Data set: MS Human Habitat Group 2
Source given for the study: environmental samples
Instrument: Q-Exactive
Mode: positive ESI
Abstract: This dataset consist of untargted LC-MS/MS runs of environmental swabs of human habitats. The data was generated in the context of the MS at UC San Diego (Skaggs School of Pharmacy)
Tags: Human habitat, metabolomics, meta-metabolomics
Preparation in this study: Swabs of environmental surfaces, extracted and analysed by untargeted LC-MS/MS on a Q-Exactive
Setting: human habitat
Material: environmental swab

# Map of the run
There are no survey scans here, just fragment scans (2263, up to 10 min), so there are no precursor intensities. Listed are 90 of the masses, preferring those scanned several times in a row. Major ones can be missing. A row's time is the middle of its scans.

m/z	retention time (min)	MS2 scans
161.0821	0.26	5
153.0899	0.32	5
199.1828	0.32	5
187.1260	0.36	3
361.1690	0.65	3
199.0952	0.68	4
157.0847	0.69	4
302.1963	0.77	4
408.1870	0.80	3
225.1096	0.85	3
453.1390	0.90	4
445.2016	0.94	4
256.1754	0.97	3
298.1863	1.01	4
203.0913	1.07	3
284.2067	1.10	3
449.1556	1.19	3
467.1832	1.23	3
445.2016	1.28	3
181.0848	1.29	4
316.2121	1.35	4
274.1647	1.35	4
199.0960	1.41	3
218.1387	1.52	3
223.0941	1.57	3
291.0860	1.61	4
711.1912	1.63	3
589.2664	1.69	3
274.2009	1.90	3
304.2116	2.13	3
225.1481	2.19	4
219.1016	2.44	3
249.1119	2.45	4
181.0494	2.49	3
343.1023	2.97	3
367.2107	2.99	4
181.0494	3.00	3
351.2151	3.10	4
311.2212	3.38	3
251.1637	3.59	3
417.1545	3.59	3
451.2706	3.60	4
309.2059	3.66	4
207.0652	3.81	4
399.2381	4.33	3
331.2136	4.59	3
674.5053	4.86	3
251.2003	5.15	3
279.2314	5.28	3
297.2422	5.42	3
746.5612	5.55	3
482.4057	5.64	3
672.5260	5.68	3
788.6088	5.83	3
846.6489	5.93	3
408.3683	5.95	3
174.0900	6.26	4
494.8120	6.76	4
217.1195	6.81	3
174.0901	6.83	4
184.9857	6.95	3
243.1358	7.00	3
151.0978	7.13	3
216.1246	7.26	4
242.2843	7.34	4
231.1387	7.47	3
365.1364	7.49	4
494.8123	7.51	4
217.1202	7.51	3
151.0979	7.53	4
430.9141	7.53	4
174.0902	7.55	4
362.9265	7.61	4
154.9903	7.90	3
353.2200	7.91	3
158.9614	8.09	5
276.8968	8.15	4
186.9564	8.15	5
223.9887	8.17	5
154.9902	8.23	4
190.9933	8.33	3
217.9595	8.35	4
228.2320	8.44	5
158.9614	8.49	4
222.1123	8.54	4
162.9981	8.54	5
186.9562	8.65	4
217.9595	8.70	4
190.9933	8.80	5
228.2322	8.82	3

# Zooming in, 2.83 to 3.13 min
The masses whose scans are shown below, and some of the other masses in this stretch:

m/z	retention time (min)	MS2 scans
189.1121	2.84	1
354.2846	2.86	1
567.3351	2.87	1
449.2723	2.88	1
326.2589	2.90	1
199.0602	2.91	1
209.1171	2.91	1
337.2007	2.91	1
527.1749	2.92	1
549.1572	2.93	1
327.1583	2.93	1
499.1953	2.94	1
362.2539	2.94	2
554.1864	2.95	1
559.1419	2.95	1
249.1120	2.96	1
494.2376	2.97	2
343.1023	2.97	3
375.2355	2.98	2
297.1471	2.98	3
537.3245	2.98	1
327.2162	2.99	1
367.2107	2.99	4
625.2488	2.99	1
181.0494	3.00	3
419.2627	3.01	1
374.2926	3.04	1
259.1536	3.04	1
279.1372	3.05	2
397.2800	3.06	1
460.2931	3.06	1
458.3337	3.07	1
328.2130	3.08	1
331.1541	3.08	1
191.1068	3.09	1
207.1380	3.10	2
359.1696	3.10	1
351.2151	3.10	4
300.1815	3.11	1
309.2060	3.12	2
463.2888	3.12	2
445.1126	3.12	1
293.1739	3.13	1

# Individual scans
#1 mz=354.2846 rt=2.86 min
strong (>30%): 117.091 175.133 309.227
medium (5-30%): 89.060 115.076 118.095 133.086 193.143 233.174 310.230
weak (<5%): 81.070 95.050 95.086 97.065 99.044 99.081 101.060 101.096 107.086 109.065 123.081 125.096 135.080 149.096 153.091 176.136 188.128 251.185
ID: Ion C17H40NO6+, likely [M+NH4]+ of C17H36O6; structure open.
Structure candidates for C17H36O6 [M+NH4]+, most likely first:
  CCOCC(C)OCC(C)OCC(C)OCC(C)OCC(C)O 0.17
  CCOC(C)COC(C)COC(C)COC(C)COC(C)CO 0.05
  not listed 0.78
Peak formulas, by exact mass:
  89.060 C4H9O2+
  115.076 C6H11O2+
  117.091 C6H13O2+
  133.086 C6H13O3+
  175.133 C9H19O3+
  193.143 C9H21O4+

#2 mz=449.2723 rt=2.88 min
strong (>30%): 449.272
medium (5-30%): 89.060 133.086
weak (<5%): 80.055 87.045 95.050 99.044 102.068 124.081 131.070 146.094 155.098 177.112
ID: Ion C20H42NaO9+, likely [M+Na]+ of C20H42O9; structure open. Class: Organooxygen compounds. Another ion of the same compound would help confirm this.
Peak formulas, by exact mass:
  87.045 C4H7O2+
  89.060 C4H9O2+
  133.086 C6H13O3+
  177.112 C8H17O4+
  449.272 C20H42NaO9+ (precursor)

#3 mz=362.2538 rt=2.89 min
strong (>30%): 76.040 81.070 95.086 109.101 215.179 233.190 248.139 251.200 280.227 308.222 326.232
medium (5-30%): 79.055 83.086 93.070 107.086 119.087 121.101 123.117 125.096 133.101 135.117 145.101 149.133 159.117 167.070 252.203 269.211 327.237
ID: Ion C18H36NO6+, likely [M+H]+ of C18H35NO6; structure open. Class: Carboxylic acids and derivatives.
Structure candidates for C18H35NO6 [M+H]+, most likely first:
  O=C(O)CNC(=O)CCCCCCCC(O)C(O)CCCCCCO (in silico) 0.16
  not listed 0.84
Peak formulas, by exact mass:
  76.040 C2H6NO2+
  79.055 C6H7+
  81.070 C6H9+
  83.086 C6H11+
  93.070 C7H9+
  95.086 C7H11+
  107.086 C8H11+
  109.101 C8H13+
  121.101 C9H13+
  123.117 C9H15+
  125.096 C8H13O+
  133.101 C10H13+
  135.117 C10H15+
  145.101 C11H13+
  149.133 C11H17+
  159.117 C12H15+
  167.070 C9H11O3+
  215.179 C16H23+
  233.190 C16H25O+
  251.200 C16H27O2+
  269.211 C16H29O3+ loss of C2H7NO3
  280.227 C17H30NO2+

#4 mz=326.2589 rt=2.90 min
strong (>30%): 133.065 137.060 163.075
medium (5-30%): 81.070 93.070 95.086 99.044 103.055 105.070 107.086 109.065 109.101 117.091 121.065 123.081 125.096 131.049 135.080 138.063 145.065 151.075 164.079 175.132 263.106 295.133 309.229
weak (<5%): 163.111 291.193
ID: Small ions: 125.096 C8H13O+, 123.081 C8H11O+, 121.065 C8H9O+, 117.091 C6H13O2+, 109.101 C8H13+, 109.065 C7H9O+, 107.086 C8H11+, 105.070 C8H9+, 103.055 C8H7+, 99.044 C5H7O2+, 95.086 C7H11+, 93.070 C7H9+, 81.070 C6H9+.

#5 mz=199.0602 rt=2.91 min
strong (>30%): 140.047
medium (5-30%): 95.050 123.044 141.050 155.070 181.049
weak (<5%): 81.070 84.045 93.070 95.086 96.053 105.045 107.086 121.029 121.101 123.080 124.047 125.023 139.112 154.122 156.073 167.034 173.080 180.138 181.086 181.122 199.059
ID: Level 2: Syringic acid | C9H10O5 | [M+H]+ | COc1cc(C(=O)O)cc(OC)c1O. (Benzenoids / Benzene and substituted derivatives).
Peak formulas, by exact mass:
  95.050 C6H7O+
  121.029 C7H5O2+ loss of C2H6O3
  123.044 C7H7O2+ loss of C2H4O3
  125.023 C6H5O3+ loss of C3H6O2
  140.047 C7H8O3+•
  155.070 C8H11O3+ loss of CO2
  167.034 C8H7O4+ loss of CH4O
  181.049 C9H9O4+ loss of H2O
  199.059 C9H11O5+ (precursor)

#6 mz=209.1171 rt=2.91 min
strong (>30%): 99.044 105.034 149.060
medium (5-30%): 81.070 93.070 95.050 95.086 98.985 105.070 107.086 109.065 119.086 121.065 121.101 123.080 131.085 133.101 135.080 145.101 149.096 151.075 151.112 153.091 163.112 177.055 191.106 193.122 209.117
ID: Composition C12H17O3+; not identified further.
Peak formulas, by exact mass:
  81.070 C6H9+
  93.070 C7H9+
  95.050 C6H7O+
  95.086 C7H11+
  99.044 C5H7O2+
  105.034 C7H5O+
  105.070 C8H9+
  107.086 C8H11+
  109.065 C7H9O+
  119.086 C9H11+ loss of C3H6O3
  121.065 C8H9O+ loss of C4H8O2
  121.101 C9H13+ loss of C3H4O3
  123.080 C8H11O+ loss of C4H6O2
  131.085 C10H11+ loss of C2H6O3
  133.101 C10H13+ loss of C2H4O3
  135.080 C9H11O+ loss of C3H6O2
  145.101 C11H13+ loss of CH2O2 + H2O
  149.060 C9H9O2+ loss of C3H8O
  149.096 C10H13O+ loss of C2H4O2
  151.075 C9H11O2+ loss of C3H6O
  151.112 C10H15O+ loss of C2H2O2
  153.091 C9H13O2+ loss of C3H4O
  163.112 C11H15O+ loss of CH2O2
  191.106 C12H15O2+ loss of H2O
  209.117 C12H17O3+ (precursor)

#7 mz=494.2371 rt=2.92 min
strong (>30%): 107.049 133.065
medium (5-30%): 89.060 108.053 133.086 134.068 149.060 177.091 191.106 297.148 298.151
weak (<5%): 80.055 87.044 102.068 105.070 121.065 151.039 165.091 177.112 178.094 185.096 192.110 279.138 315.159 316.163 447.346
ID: Putatively 1,7-bis(4-hydroxyphenyl)-5-[(2R,3R,4S,5S,6R)-3,4,5-trihydroxy-6-(hydroxymethyl)oxan-2-yl]oxyheptan-3-one (C25H32O9, [M+NH4]+): O=C(CCc1ccc(O)cc1)CC(CCc1ccc(O)cc1)OC1OC(CO)C(O)C(O)C1O Regioisomers cannot be ruled out by MS2.
Peak formulas, by exact mass:
  105.070 C8H9+
  107.049 C7H7O+
  121.065 C8H9O+
  133.065 C9H9O+
  149.060 C9H9O2+
  165.091 C10H13O2+
  177.091 C11H13O2+
  191.106 C12H15O2+

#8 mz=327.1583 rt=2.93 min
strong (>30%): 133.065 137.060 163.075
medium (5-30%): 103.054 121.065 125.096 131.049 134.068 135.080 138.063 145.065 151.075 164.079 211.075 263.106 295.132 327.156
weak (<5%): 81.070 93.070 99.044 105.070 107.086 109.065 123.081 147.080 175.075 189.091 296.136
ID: Composition C20H23O4+; not identified further.
Peak formulas, by exact mass:
  99.044 C5H7O2+
  103.054 C8H7+
  105.070 C8H9+
  107.086 C8H11+
  109.065 C7H9O+
  121.065 C8H9O+
  123.081 C8H11O+
  125.096 C8H13O+
  131.049 C9H7O+
  133.065 C9H9O+
  135.080 C9H11O+
  137.060 C8H9O2+
  145.065 C10H9O+
  151.075 C9H11O2+
  163.075 C10H11O2+
  211.075 C14H11O2+
  327.156 C20H23O4+ (precursor)

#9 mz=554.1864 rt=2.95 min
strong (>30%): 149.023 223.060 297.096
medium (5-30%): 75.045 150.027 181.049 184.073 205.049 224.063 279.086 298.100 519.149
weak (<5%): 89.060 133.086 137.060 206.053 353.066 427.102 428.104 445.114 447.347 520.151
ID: Ion C25H32NO13+, likely [M+NH4]+ of C25H28O13; structure open. Class: Carboxylic acids and derivatives.
Peak formulas, by exact mass:
  75.045 C3H7O2+
  149.023 C8H5O3+
  181.049 C9H9O4+
  205.049 C11H9O4+
  223.060 C11H11O5+
  279.086 C14H15O6+
  519.149 C25H27O12+ loss of H2O + NH3

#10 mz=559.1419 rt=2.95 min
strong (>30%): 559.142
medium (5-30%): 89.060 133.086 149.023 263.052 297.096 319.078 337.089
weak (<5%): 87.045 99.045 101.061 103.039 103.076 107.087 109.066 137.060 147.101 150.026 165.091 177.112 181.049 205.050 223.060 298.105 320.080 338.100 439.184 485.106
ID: Comes out with scan 9, and together they fit one molecule, C25H28O13, as [M+NH4]+ there and [M+Na]+ here. So this ion is probably C25H28NaO13+.
Structure candidates for C25H28O13 [M+Na]+, most likely first:
  O=C(OCC(O)CO)c1ccccc1C(=O)OCC(O)COC(=O)c1ccccc1C(=O)OCC(O)CO (in silico) 0.11
  not listed 0.89
Peak formulas, by exact mass:
  87.045 C4H7O2+
  89.060 C4H9O2+
  103.039 C4H7O3+
  103.076 C5H11O2+
  133.086 C6H13O3+
  137.060 C8H9O2+
  147.101 C7H15O3+
  149.023 C8H5O3+
  165.091 C10H13O2+
  177.112 C8H17O4+
  181.049 C9H9O4+
  205.050 C11H9O4+
  337.089 C14H18NaO8+
  485.106 C22H22NaO11+ loss of C3H6O2
  559.142 C25H28NaO13+ (precursor)

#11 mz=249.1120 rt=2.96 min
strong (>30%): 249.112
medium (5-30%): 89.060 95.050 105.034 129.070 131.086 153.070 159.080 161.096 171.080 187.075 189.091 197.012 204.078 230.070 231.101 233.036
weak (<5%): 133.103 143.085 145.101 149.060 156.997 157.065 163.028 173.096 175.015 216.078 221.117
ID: Composition C14H17O4+; not identified further.
Peak formulas, by exact mass:
  95.050 C6H7O+
  105.034 C7H5O+
  129.070 C10H9+
  131.086 C10H11+
  143.085 C11H11+
  145.101 C11H13+
  149.060 C9H9O2+
  153.070 C12H9+
  157.065 C11H9O+ loss of C3H8O3
  159.080 C11H11O+ loss of C3H6O3
  161.096 C11H13O+ loss of C3H4O3
  171.080 C12H11O+ loss of C2H6O3
  173.096 C12H13O+ loss of C2H4O3
  187.075 C12H11O2+ loss of C2H6O2
  189.091 C12H13O2+ loss of C2H4O2
  204.078 C12H12O3+•
  221.117 C13H17O3+ loss of CO
  231.101 C14H15O3+ loss of H2O
  249.112 C14H17O4+ (precursor)

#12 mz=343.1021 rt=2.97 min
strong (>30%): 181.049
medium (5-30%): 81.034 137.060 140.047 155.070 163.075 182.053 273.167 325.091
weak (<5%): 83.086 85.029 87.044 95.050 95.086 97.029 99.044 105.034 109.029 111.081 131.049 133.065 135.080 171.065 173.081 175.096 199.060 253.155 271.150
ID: Composition C15H19O9+; not identified further.
Peak formulas, by exact mass:
  81.034 C5H5O+
  137.060 C8H9O2+
  155.070 C8H11O3+
  163.075 C10H11O2+
  181.049 C9H9O4+

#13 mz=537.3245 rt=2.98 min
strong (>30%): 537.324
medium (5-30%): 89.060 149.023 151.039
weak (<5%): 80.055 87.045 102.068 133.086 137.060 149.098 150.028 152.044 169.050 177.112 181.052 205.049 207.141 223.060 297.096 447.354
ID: Tentative composition C24H50NaO11+. Another ion of the same compound would help confirm this.
Peak formulas, by exact mass:
  87.045 C4H7O2+
  89.060 C4H9O2+
  133.086 C6H13O3+
  137.060 C8H9O2+
  149.023 C8H5O3+
  151.039 C8H7O3+
  169.050 C8H9O4+
  177.112 C8H17O4+
  205.049 C11H9O4+
  223.060 C11H11O5+
  537.324 C24H50NaO11+ (precursor)

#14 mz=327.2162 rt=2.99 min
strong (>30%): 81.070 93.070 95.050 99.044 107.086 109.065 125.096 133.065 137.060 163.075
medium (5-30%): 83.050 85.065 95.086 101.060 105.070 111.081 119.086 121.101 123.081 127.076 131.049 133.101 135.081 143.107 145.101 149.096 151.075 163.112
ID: Ion C18H31O5+, likely [M+H]+ of C18H30O5; structure open.
Peak formulas, by exact mass:
  81.070 C6H9+
  83.050 C5H7O+
  85.065 C5H9O+
  93.070 C7H9+
  95.050 C6H7O+
  95.086 C7H11+
  99.044 C5H7O2+
  101.060 C5H9O2+
  105.070 C8H9+
  107.086 C8H11+
  109.065 C7H9O+
  111.081 C7H11O+
  119.086 C9H11+
  121.101 C9H13+
  123.081 C8H11O+
  125.096 C8H13O+
  127.076 C7H11O2+
  131.049 C9H7O+
  133.065 C9H9O+
  133.101 C10H13+
  135.081 C9H11O+
  137.060 C8H9O2+
  143.107 C8H15O2+
  145.101 C11H13+
  149.096 C10H13O+
  151.075 C9H11O2+
  163.075 C10H11O2+
  163.112 C11H15O+

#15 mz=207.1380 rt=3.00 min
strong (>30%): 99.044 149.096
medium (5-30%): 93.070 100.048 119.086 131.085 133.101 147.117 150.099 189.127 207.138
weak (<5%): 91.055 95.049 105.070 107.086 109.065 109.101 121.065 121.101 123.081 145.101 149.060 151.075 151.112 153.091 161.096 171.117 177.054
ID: Composition C13H19O2+; not identified further.
Peak formulas, by exact mass:
  93.070 C7H9+
  99.044 C5H7O2+
  105.070 C8H9+
  107.086 C8H11+
  109.065 C7H9O+ loss of C6H10O
  119.086 C9H11+ loss of C4H8O2
  121.101 C9H13+ loss of C4H6O2
  123.081 C8H11O+ loss of C5H8O
  131.085 C10H11+ loss of C3H8O2
  133.101 C10H13+ loss of C3H6O2
  147.117 C11H15+ loss of C2H4O2
  149.060 C9H9O2+ loss of C4H10
  149.096 C10H13O+ loss of C3H6O
  151.075 C9H11O2+ loss of C4H8
  189.127 C13H17O+ loss of H2O
  207.138 C13H19O2+ (precursor)

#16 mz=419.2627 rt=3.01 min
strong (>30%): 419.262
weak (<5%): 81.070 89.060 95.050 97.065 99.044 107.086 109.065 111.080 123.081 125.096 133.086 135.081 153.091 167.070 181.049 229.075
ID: Ion C19H40NaO8+, likely [M+Na]+ of C19H40O8; structure open. Another ion of the same compound would help confirm this.
Peak formulas, by exact mass:
  81.070 C6H9+
  89.060 C4H9O2+
  95.050 C6H7O+
  97.065 C6H9O+
  99.044 C5H7O2+
  107.086 C8H11+
  109.065 C7H9O+
  111.080 C7H11O+
  123.081 C8H11O+
  125.096 C8H13O+
  133.086 C6H13O3+
  135.081 C9H11O+
  153.091 C9H13O2+
  167.070 C9H11O3+
  419.262 C19H40NaO8+ (precursor)

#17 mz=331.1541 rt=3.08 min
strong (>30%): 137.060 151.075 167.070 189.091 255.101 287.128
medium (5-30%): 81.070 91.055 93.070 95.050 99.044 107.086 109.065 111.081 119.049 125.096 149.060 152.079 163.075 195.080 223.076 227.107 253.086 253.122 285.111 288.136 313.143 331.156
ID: Composition C19H23O5+; not identified further.
Peak formulas, by exact mass:
  81.070 C6H9+
  91.055 C7H7+
  93.070 C7H9+
  95.050 C6H7O+
  99.044 C5H7O2+
  107.086 C8H11+
  109.065 C7H9O+
  111.081 C7H11O+
  119.049 C8H7O+
  125.096 C8H13O+
  137.060 C8H9O2+
  149.060 C9H9O2+
  151.075 C9H11O2+
  163.075 C10H11O2+
  167.070 C9H11O3+
  189.091 C12H13O2+
  195.080 C14H11O+
  227.107 C15H15O2+
  253.086 C16H13O3+
  253.122 C17H17O2+ loss of C2H6O3
  287.128 C17H19O4+ loss of C2H4O
  288.136 C17H20O4+•
  331.156 C19H23O5+ (precursor)

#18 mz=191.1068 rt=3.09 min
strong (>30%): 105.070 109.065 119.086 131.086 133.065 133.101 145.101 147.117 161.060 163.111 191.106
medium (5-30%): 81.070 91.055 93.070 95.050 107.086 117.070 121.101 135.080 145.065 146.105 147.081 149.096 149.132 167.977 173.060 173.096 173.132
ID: Composition C12H15O2+; not identified further.
Peak formulas, by exact mass:
  81.070 C6H9+
  91.055 C7H7+
  93.070 C7H9+ loss of C5H6O2
  95.050 C6H7O+ loss of C6H8O
  105.070 C8H9+ loss of C4H6O2
  107.086 C8H11+ loss of C4H4O2
  109.065 C7H9O+ loss of C5H6O
  117.070 C9H9+ loss of C3H6O2
  119.086 C9H11+ loss of C3H4O2
  121.101 C9H13+ loss of C3H2O2
  131.086 C10H11+ loss of C2H4O2
  133.065 C9H9O+ loss of C3H6O
  133.101 C10H13+ loss of C2H2O2
  135.080 C9H11O+ loss of C3H4O
  145.065 C10H9O+ loss of C2H6O
  145.101 C11H13+ loss of CH2O2
  147.081 C10H11O+ loss of C2H4O
  147.117 C11H15+ loss of CO2
  149.096 C10H13O+ loss of C2H2O
  161.060 C10H9O2+ loss of C2H6
  163.111 C11H15O+ loss of CO
  173.096 C12H13O+ loss of H2O
  191.106 C12H15O2+ (precursor)

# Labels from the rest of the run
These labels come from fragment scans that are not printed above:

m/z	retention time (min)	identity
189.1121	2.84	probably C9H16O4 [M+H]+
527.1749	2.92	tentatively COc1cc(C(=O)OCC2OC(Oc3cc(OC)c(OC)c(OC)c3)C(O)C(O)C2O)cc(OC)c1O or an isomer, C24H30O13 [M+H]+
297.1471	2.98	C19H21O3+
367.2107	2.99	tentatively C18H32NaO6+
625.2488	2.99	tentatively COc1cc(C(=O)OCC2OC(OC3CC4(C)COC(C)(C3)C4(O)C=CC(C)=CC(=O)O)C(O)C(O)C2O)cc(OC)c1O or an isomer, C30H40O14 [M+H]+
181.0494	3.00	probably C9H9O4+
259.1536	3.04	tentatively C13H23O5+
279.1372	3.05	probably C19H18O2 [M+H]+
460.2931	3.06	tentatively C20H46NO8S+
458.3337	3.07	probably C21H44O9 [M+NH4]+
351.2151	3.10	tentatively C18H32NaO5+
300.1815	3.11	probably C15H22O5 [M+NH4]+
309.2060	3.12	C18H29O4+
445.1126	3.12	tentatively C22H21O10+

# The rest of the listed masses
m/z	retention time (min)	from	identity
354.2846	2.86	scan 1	probably C17H36O6 [M+NH4]+
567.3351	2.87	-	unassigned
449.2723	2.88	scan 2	probably C20H42O9 [M+Na]+, in a PEG-type series, so probably a contaminant
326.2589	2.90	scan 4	unassigned
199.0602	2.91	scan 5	putatively Syringic acid, C9H10O5 [M+H]+
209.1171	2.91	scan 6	C12H17O3+
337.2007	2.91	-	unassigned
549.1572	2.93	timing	probably [M+Na]+ of the molecule that gives 527.1749 (C24H30O13)
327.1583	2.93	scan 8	C20H23O4+
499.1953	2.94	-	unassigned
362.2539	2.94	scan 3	probably C18H35NO6 [M+H]+
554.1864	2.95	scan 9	probably C25H28O13 [M+NH4]+
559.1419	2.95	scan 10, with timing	probably [M+Na]+ of the molecule that gives 554.1864 (C25H28O13)
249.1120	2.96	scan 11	C14H17O4+
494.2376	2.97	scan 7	putatively 1,7-bis(4-hydroxyphenyl)-5-[(2R,3R,4S,5S,6R)-3,4,5-trihydroxy-6-(hydroxymethyl)oxan-2-yl]oxyheptan-3-one or an isomer, C25H32O9 [M+NH4]+
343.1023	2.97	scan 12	C15H19O9+
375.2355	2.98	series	probably a PEG-type polymer or detergent, in a series with steps of C2H4O
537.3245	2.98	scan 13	tentatively C24H50NaO11+, in a PEG-type series, so probably a contaminant
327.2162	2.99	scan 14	probably C18H30O5 [M+H]+
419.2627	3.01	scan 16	probably C19H40O8 [M+Na]+, in a PEG-type series, so probably a contaminant
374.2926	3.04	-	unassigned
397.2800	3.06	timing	probably [M+H]+ of the molecule that gives 419.2627 (C19H40O8), in a PEG-type series, so probably a contaminant
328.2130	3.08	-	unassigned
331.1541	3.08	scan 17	C19H23O5+
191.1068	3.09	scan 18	C12H15O2+
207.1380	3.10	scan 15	C13H19O2+
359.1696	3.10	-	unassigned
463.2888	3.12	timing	probably [M+Na]+ of the molecule that gives 458.3337 (C21H44O9)
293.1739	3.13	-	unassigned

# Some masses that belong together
- At 2.92 min, 2 masses probably come from one molecule, tentatively COc1cc(C(=O)OCC2OC(Oc3cc(OC)c(OC)c(OC)c3)C(O)C(O)C2O)cc(OC)c1O or an isomer (C24H30O13): 527.1749 [M+H]+ and 549.1572 [M+Na]+.
- At 2.95 min, 2 masses probably come from one molecule, C25H28O13: 554.1864 [M+NH4]+ and 559.1419 [M+Na]+.
- At 3.01 min, 2 masses probably come from one molecule, C19H40O8, in a PEG-type series, so probably a contaminant: 419.2627 [M+Na]+ and 397.2800 [M+H]+.
- At 3.07 min, 2 masses probably come from one molecule, C21H44O9: 458.3337 [M+NH4]+ and 463.2888 [M+Na]+.